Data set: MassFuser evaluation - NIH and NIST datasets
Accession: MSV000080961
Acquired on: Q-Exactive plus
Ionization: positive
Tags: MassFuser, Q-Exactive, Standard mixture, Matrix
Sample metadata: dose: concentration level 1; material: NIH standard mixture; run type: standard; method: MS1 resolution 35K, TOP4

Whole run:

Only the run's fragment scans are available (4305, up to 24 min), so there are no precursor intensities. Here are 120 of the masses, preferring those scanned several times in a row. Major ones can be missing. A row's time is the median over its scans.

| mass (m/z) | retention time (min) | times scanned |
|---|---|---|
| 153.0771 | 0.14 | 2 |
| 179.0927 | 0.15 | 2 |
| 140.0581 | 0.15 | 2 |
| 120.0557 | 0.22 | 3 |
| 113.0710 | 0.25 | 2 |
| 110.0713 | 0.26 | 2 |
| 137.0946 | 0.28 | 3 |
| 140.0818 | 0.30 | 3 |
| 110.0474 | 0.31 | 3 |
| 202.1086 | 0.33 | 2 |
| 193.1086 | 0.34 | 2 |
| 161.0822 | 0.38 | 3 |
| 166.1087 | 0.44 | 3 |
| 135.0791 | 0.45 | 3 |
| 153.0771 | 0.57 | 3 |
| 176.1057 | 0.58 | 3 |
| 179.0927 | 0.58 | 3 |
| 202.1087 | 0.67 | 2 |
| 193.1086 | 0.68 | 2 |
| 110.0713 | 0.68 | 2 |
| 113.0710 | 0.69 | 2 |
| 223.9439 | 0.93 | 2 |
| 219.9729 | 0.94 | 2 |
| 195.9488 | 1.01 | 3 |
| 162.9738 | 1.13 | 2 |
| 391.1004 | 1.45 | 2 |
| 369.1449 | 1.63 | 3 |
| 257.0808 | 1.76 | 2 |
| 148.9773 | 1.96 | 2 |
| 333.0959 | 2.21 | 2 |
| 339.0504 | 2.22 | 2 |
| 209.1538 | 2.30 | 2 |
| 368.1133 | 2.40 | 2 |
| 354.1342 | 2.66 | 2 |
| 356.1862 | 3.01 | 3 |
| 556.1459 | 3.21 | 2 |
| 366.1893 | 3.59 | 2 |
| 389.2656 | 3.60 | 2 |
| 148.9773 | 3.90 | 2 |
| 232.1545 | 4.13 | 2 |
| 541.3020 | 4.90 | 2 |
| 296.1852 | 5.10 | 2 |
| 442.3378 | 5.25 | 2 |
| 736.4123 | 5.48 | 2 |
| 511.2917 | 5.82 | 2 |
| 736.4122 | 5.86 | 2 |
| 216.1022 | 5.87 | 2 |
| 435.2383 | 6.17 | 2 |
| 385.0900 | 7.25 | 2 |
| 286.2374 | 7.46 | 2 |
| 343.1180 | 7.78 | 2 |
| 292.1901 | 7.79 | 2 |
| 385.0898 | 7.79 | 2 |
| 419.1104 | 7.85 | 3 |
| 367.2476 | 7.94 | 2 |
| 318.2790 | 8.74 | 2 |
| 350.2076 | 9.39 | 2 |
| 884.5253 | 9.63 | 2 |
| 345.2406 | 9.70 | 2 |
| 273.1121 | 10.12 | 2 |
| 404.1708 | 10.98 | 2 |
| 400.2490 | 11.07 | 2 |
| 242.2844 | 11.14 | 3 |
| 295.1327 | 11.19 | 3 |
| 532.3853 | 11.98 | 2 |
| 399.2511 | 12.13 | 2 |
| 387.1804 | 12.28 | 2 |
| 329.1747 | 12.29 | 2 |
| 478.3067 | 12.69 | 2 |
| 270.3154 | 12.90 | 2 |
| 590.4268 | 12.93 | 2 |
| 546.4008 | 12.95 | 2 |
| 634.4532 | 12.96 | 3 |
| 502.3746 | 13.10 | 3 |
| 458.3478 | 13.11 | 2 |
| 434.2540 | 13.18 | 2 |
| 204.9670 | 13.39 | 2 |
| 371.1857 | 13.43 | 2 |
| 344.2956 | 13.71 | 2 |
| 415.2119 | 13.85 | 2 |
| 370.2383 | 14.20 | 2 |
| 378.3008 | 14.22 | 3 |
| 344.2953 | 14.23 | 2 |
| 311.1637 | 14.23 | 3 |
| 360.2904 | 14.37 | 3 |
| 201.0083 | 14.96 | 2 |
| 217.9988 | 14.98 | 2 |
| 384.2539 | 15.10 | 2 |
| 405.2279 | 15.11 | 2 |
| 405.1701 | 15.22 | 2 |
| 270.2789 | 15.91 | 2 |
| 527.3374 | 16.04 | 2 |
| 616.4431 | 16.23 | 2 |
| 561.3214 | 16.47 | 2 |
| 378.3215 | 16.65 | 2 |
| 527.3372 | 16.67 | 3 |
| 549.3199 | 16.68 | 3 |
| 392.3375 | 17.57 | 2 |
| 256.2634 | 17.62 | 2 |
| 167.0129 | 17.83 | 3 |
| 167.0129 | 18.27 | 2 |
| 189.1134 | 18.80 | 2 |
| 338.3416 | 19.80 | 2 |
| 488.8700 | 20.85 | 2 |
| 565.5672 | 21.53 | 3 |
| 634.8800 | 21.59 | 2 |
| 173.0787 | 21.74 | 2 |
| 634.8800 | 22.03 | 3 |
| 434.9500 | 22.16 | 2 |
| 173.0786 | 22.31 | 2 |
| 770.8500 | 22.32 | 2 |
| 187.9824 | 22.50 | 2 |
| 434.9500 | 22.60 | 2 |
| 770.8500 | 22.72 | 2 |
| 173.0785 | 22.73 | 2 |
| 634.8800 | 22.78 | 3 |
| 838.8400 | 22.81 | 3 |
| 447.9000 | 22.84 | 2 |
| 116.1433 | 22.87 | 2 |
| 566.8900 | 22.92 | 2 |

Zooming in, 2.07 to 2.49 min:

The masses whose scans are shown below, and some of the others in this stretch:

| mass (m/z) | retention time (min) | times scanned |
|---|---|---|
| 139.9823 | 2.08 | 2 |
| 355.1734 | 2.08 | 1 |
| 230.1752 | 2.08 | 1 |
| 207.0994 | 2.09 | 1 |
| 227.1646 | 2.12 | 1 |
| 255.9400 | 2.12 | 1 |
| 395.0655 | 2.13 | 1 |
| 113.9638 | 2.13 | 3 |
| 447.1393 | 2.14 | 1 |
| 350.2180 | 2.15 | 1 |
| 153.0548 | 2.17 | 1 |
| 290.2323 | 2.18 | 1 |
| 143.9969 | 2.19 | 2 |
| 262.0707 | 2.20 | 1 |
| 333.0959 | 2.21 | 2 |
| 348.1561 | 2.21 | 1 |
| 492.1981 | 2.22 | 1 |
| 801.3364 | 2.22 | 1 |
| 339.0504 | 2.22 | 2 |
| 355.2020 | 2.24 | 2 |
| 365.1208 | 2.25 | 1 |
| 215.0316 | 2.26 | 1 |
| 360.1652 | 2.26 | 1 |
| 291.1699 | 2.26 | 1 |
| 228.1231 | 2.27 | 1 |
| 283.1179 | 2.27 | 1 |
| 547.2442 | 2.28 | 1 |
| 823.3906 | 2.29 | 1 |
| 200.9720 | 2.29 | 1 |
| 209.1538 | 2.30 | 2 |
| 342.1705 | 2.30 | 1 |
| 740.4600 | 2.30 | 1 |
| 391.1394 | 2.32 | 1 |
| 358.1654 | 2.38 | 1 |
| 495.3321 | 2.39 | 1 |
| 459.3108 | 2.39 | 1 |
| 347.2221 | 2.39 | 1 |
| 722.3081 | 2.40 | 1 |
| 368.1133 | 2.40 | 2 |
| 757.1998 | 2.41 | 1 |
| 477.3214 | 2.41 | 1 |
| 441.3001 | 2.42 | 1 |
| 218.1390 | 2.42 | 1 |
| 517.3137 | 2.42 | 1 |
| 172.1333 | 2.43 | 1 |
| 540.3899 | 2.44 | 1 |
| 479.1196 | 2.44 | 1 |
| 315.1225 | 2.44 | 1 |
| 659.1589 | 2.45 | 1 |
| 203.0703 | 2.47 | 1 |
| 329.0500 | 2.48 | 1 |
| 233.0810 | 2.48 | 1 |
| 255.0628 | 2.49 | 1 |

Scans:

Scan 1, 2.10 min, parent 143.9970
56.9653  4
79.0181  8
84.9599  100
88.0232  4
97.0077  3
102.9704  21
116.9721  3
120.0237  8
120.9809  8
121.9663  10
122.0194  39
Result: Likely inorganic or metal-containing ion. Confidence 0.80.

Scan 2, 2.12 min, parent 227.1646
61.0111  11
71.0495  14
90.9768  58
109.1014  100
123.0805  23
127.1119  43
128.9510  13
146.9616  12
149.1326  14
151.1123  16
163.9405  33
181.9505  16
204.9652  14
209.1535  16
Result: Peaks explained: 151.1123 C10H15O+, 127.1119 C8H15O+, 123.0805 C8H11O+, 109.1014 C8H13+. C13H23O3+; most likely C13H22O3 as [M+H]+. No structure assigned. Confidence 0.94.

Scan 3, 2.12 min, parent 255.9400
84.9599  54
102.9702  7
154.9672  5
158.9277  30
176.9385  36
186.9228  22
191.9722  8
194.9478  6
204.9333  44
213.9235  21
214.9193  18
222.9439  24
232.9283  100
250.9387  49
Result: Likely inorganic or metal-containing ion. Confidence 0.80.

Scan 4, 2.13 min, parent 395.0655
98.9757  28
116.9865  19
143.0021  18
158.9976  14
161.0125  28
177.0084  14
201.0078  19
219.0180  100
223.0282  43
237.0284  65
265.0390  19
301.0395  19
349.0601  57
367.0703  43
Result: Likely metal adduct ion. Confidence 0.67.

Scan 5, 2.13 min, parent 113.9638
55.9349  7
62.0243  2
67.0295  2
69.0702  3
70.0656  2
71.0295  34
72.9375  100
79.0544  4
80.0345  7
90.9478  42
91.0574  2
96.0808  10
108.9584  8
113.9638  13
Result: Probably not a sample metabolite as such: iron adduct ion, FeC2H4NO+. Confidence 0.97.

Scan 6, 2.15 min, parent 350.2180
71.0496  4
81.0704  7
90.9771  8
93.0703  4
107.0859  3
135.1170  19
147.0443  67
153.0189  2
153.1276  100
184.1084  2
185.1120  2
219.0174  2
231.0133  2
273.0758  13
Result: Fragment formulas: 153.1276 C10H17O+, 147.0443 C9H7O2+. Best ion formula, uncertain: C16H32NO7+. Confidence 0.85.

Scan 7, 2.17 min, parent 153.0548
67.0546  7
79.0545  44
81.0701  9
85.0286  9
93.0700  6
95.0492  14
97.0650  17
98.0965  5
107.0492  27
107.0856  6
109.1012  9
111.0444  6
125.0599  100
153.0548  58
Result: Fragments: 125.0599 C7H9O2+, 79.0545 C6H7+. C8H9O3+; most likely C8H8O3 as [M+H]+. No structure assigned. Confidence 0.84.
Possible structures for C8H8O3 [M+H]+ (probability): Vanillin, COc1cc(C=O)ccc1O (48%); Ortho-Vanillin, COc1cccc(C=O)c1O (5%); not listed (47%)

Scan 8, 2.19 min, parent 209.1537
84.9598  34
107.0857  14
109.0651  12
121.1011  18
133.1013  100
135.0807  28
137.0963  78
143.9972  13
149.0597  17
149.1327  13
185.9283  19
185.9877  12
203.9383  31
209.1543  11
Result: Assigned product ions: 137.0963 C9H13O+, 135.0807 C9H11O+, 133.1013 C10H13+. The ion is C13H21O2+. Confidence 1.00.
Possible structures for C13H20O2 [M+H]+ (probability): CC1=CC(=O)CC(C)(C)C1C=CC(C)O (34%); not listed (66%)

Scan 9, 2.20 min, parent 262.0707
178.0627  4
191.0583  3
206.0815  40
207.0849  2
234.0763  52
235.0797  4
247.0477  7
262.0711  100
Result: Assigned product ions: 234.0763 C12H12NO4+, 206.0815 C11H12NO3+. The ion is C13H12NO5+. Confidence 0.98.

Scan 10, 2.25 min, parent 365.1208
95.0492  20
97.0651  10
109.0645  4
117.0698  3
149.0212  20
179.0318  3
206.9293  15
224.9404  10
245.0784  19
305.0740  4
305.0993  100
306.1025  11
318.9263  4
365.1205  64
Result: The precursor loses C2H4O2 (acetic acid) to 305.0993. C16H22O8, [M+Na]+: [(E)-3-acetyloxy-6,7-dihydroxy-7-(6-oxo-2,3-dihydropyran-2-yl)hept-4-en-2-yl] acetate or an isomer (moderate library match). CC(=O)OC(C)C(C=CC(O)C(O)C1CC=CC(=O)O1)OC(C)=O. Belongs to Organic acids and derivatives > Carboxylic acids and derivatives.

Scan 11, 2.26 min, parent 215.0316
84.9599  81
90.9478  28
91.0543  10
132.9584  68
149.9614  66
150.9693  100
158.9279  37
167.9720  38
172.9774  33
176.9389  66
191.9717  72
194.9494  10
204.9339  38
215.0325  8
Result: Likely inorganic or metal-containing ion. Confidence 0.80.

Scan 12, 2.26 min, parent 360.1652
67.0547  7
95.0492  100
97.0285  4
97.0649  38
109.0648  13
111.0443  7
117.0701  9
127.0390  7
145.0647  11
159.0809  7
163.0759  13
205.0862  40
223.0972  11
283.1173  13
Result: Appears at about the same time as scan 10, and the two masses fit one molecule, C16H22O8, as [M+Na]+ there and [M+NH4]+ here. Assigned product ions: 283.1173 C14H19O6+, 163.0759 C10H11O2+, 97.0649 C6H9O+, 95.0492 C6H7O+. Neutral formula C16H22O8 ([M+NH4]+); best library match [(E)-3-acetyloxy-6,7-dihydroxy-7-(6-oxo-2,3-dihydropyran-2-yl)hept-4-en-2-yl] acetate, SMILES CC(=O)OC(C)C(C=CC(O)C(O)C1CC=CC(=O)O1)OC(C)=O. Class: Organic acids and derivatives / Carboxylic acids and derivatives.

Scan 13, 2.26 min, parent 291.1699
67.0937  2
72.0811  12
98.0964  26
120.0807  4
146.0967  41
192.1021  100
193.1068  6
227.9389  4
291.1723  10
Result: C16H23N2O3+; most likely C16H22N2O3 as [M+H]+. No structure assigned. Confidence 0.89.

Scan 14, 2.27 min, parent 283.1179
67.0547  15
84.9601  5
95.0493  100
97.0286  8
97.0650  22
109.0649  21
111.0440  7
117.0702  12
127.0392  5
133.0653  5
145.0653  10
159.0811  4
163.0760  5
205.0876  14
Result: Assigned product ions: 109.0649 C7H9O+, 97.0650 C6H9O+, 95.0493 C6H7O+. C14H19O6+; most likely C14H18O6 as [M+H]+. No structure assigned. Confidence 0.94.

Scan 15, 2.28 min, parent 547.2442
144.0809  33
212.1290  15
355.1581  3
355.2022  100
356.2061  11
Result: Small ions: 144.0809 C10H10N+. Candidate ion formulas, none certain: C31H35N2O7+, score 0.29.

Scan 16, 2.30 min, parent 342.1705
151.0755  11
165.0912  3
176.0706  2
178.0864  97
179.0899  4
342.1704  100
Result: Assigned product ions: 178.0864 C10H12NO2+, 151.0755 C9H11O2+. The ion is C20H24NO4+. Confidence 1.00. Class: Protoberberine alkaloids and derivatives.

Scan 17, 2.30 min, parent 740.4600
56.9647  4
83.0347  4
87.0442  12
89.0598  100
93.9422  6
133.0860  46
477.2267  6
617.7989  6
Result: Fragments: 133.0860 C6H13O3+, 89.0598 C4H9O2+, 87.0442 C4H7O2+. [M+NH4]+ of C32H66O17, probably HO-PEG16-OH, OCCOCCOCCOCCOCCOCCOCCOCCOCCOCCOCCOCCOCCOCCOCCOCCO. Confidence 0.82. Class: Organooxygen compounds.
Possible structures for C32H66O17 [M+NH4]+ (probability): HO-PEG16-OH, OCCOCCOCCOCCOCCOCCOCCOCCOCCOCCOCCOCCOCCOCCOCCOCCO (82%); not listed (18%)

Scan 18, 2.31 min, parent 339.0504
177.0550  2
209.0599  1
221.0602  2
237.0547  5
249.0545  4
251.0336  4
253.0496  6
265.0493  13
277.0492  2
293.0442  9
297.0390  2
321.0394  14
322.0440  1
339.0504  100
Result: Peaks explained: 293.0442 C17H9O5+, 265.0493 C16H9O4+. C18H11O7+; most likely C18H10O7 as [M+H]+. No structure assigned. Confidence 0.91.

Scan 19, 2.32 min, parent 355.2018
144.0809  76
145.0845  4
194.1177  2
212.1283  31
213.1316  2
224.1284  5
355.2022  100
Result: Peaks explained: 224.1284 C12H18NO3+, 212.1283 C11H18NO3+, 144.0809 C10H10N+. [M+H]+, C21H26N2O3, COC(=O)C1C(O)CCC2CN3CCc4c([nH]c5ccccc45)C3CC21, Yohimbine [level 2]. Compound class: Yohimbine alkaloids.

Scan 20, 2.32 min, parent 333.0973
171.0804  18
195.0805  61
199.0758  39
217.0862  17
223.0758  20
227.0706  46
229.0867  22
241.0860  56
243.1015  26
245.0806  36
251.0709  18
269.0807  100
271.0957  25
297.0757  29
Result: Fragments: 269.0807 C16H13O4+, 245.0806 C14H13O4+, 241.0860 C15H13O3+, 227.0706 C14H11O3+, 199.0758 C13H11O2+, 195.0805 C14H11O+. C17H17O7+; most likely C17H16O7 as [M+H]+. No structure assigned. Confidence 0.93.
Possible structures for C17H16O7 [M+H]+ (probability): CC1=CC(=O)c2c(O)c3c(c(O)c2C1=O)C(C)OC(CC(=O)O)C3 (10%); not listed (90%)

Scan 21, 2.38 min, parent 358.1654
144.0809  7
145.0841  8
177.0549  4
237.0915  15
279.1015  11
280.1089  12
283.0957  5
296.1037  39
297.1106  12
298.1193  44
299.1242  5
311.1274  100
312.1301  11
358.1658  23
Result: Fragment formulas: 311.1274 C19H19O4+, 283.0957 C17H15O4+, 279.1015 C18H15O3+, 237.0915 C16H13O2+, 177.0549 C10H9O3+, 144.0809 C10H10N+. The ion is C20H24NO5+. Confidence 1.00.

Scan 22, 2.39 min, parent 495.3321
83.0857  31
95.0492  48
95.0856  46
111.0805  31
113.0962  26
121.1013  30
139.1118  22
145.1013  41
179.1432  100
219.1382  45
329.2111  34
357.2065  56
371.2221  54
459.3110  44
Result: Assigned ions: 459.3110 C28H43O5+, 219.1382 C14H19O2+, 179.1432 C12H19O+, 145.1013 C11H13+, 95.0856 C7H11+, 95.0492 C6H7O+. C28H46O7, [M+H]+, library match (level 2). SMILES CC(CC(O)C(C)(O)C1CCC2(O)C3=C(CCC12C)C1(C)CC(O)C(O)CC1C(=O)C3)C(C)(C)O

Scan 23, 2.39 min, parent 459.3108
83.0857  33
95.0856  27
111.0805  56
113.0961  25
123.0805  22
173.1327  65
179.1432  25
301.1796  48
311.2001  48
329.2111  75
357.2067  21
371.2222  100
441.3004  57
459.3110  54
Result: Comes out with scan 22, and together they fit one molecule, C28H46O7, as [M+H]+ there and [M+H-2H2O]+ here. That would make the ion C28H43O5+.

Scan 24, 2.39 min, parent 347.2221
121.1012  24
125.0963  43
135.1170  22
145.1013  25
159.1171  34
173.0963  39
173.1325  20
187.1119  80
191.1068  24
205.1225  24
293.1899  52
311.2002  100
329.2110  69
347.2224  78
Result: Assigned ions: 329.2110 C21H29O3+, 311.2002 C21H27O2+, 293.1899 C21H25O+, 187.1119 C13H15O+, 173.0963 C12H13O+, 125.0963 C8H13O+. The ion is C21H31O4+. Confidence 1.00.

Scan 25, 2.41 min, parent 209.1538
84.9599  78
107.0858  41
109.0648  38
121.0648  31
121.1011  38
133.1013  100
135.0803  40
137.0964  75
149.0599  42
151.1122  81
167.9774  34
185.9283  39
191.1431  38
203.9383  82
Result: The ion is C13H21O2+. Confidence 1.00.
Possible structures for C13H20O2 [M+H]+ (probability): CC(=O)C=CC12OC1(C)CCCC2(C)C (47%); Nectriatone C, CC(=O)C=CC1(C)C(C)CCC(=O)C1C (5%); hydroxy-beta-ionone, CC(=O)C=CC1=C(C)CC(O)CC1(C)C (4%); not listed (44%)

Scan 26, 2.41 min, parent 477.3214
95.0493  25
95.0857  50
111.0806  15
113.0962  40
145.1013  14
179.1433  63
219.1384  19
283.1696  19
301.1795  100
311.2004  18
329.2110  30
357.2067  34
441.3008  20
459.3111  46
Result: Elutes with scan 22, and together they fit one molecule, C28H46O7, as [M+H]+ there and [M+H-H2O]+ here. That would make the ion C28H45O6+.

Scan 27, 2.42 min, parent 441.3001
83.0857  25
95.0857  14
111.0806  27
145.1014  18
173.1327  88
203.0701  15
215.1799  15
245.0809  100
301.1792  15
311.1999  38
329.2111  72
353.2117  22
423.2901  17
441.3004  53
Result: Fragment formulas: 329.2111 C21H29O3+, 245.0809 C14H13O4+, 173.1327 C13H17+. Best ion formula, uncertain: C28H41O4+. Confidence 0.87.

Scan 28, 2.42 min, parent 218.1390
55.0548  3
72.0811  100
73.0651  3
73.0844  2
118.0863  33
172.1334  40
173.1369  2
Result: Assigned ions: 172.1334 C9H18NO2+, 118.0863 C5H12NO2+, 72.0811 C4H10N+. The ion is C10H20NO4+. Confidence 1.00. Class: Carboxylic acids and derivatives.

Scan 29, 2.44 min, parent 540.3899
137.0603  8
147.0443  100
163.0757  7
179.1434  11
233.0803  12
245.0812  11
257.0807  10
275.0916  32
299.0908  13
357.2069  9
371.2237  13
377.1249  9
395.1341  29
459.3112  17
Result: Peaks explained: 459.3112 C28H43O5+, 275.0916 C15H15O5+, 147.0443 C9H7O2+. Best ion formula, uncertain: C30H54NO7+. Confidence 0.60.

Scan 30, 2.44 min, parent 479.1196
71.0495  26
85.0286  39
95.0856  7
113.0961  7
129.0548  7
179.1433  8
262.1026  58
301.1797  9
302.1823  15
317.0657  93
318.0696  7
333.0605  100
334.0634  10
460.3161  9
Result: Peaks explained: 333.0605 C16H13O8+, 317.0657 C16H13O7+. The ion is C22H23O12+. Confidence 0.99. Class: Flavonoids.

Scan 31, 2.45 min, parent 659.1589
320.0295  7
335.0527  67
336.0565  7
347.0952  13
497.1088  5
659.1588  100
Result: Peaks explained: 497.1088 C25H21O11+, 347.0952 C12H20NaO10+, 335.0527 C17H12NaO6+. C29H32NaO16+; most likely C29H32O16 as [M+Na]+. No structure assigned. Confidence 0.99.

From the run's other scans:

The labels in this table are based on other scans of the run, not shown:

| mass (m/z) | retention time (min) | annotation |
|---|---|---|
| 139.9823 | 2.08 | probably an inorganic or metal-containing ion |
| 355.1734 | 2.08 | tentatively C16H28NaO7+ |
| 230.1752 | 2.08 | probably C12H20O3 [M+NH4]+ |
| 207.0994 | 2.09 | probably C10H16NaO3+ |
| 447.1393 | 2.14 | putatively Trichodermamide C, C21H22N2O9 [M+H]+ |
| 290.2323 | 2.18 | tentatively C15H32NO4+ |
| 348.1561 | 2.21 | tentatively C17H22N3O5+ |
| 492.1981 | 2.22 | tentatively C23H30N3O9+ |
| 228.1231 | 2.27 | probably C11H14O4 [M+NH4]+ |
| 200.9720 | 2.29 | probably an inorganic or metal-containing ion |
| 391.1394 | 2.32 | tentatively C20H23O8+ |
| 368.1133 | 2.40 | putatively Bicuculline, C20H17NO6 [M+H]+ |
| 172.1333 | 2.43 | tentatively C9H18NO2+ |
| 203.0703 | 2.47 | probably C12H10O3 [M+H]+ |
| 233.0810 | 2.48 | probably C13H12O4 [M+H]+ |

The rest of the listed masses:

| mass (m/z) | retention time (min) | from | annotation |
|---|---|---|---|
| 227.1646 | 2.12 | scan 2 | probably C13H22O3 [M+H]+ |
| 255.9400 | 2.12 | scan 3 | probably an inorganic or metal-containing ion |
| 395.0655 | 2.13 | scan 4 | probably a metal adduct ion |
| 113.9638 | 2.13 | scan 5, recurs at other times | probably an iron adduct ion (perhaps background, or a peak's tail) |
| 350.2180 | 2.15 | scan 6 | tentatively C16H32NO7+ |
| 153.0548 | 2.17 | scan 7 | probably C8H8O3 [M+H]+ |
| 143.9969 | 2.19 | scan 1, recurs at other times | probably an inorganic or metal-containing ion (perhaps background, or a peak's tail) |
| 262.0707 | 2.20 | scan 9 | C13H12NO5+ |
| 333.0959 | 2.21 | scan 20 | probably C17H16O7 [M+H]+ |
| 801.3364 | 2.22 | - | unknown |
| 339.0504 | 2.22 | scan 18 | probably C18H10O7 [M+H]+ |
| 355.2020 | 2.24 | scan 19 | putatively Yohimbine, C21H26N2O3 [M+H]+ |
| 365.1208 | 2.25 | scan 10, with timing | probably [M+Na]+ of the molecule that gives 360.1652 (C16H22O8) |
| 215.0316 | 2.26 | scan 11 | probably an inorganic or metal-containing ion |
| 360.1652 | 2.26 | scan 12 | putatively [(E)-3-acetyloxy-6,7-dihydroxy-7-(6-oxo-2,3-dihydropyran-2-yl)hept-4-en-2-yl] acetate, C16H22O8 [M+NH4]+ |
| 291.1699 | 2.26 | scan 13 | probably C16H22N2O3 [M+H]+ |
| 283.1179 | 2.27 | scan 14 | probably C14H18O6 [M+H]+ |
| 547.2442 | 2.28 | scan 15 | unknown |
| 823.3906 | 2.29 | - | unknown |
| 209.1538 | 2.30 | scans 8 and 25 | C13H21O2+ |
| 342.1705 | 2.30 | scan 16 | C20H24NO4+ |
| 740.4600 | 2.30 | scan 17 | likely HO-PEG16-OH, C32H66O17 [M+NH4]+, usually a lab contaminant |
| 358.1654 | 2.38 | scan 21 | C20H24NO5+ |
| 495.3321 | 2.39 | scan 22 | putatively CC(CC(O)C(C)(O)C1CCC2(O)C3=C(CCC12C)C1(C)CC(O)C(O)CC1C(=O)C3)C(C)(C)O, C28H46O7 [M+H]+ |
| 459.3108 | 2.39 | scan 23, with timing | probably [M+H-2H2O]+ of the molecule that gives 495.3321 (C28H46O7) |
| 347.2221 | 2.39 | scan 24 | C21H31O4+ |
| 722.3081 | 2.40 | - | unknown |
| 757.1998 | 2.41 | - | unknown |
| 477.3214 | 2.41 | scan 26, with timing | probably [M+H-H2O]+ of the molecule that gives 495.3321 (C28H46O7) |
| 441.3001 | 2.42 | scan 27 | tentatively C28H41O4+ |
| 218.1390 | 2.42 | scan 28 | C10H20NO4+ |
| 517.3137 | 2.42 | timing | probably [M+Na]+ of the molecule that gives 495.3321 (C28H46O7) |
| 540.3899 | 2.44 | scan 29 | tentatively C30H54NO7+ |
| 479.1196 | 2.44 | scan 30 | C22H23O12+ |
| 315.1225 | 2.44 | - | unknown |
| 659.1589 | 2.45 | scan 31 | probably C29H32O16 [M+Na]+ |
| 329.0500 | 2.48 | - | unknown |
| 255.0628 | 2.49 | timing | probably [M+Na]+ of the molecule that gives 233.0810 (C13H12O4) |

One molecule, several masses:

- At 2.26 min, 2 masses probably come from one molecule, putatively [(E)-3-acetyloxy-6,7-dihydroxy-7-(6-oxo-2,3-dihydropyran-2-yl)hept-4-en-2-yl] acetate (C16H22O8): 360.1652 [M+NH4]+ and 365.1208 [M+Na]+.
- At 2.39 min, 4 masses probably come from one molecule, putatively CC(CC(O)C(C)(O)C1CCC2(O)C3=C(CCC12C)C1(C)CC(O)C(O)CC1C(=O)C3)C(C)(C)O (C28H46O7): 495.3321 [M+H]+, 517.3137 [M+Na]+, 477.3214 [M+H-H2O]+ and 459.3108 [M+H-2H2O]+.
- At 2.48 min, 2 masses probably come from one molecule, C13H12O4: 233.0810 [M+H]+ and 255.0628 [M+Na]+.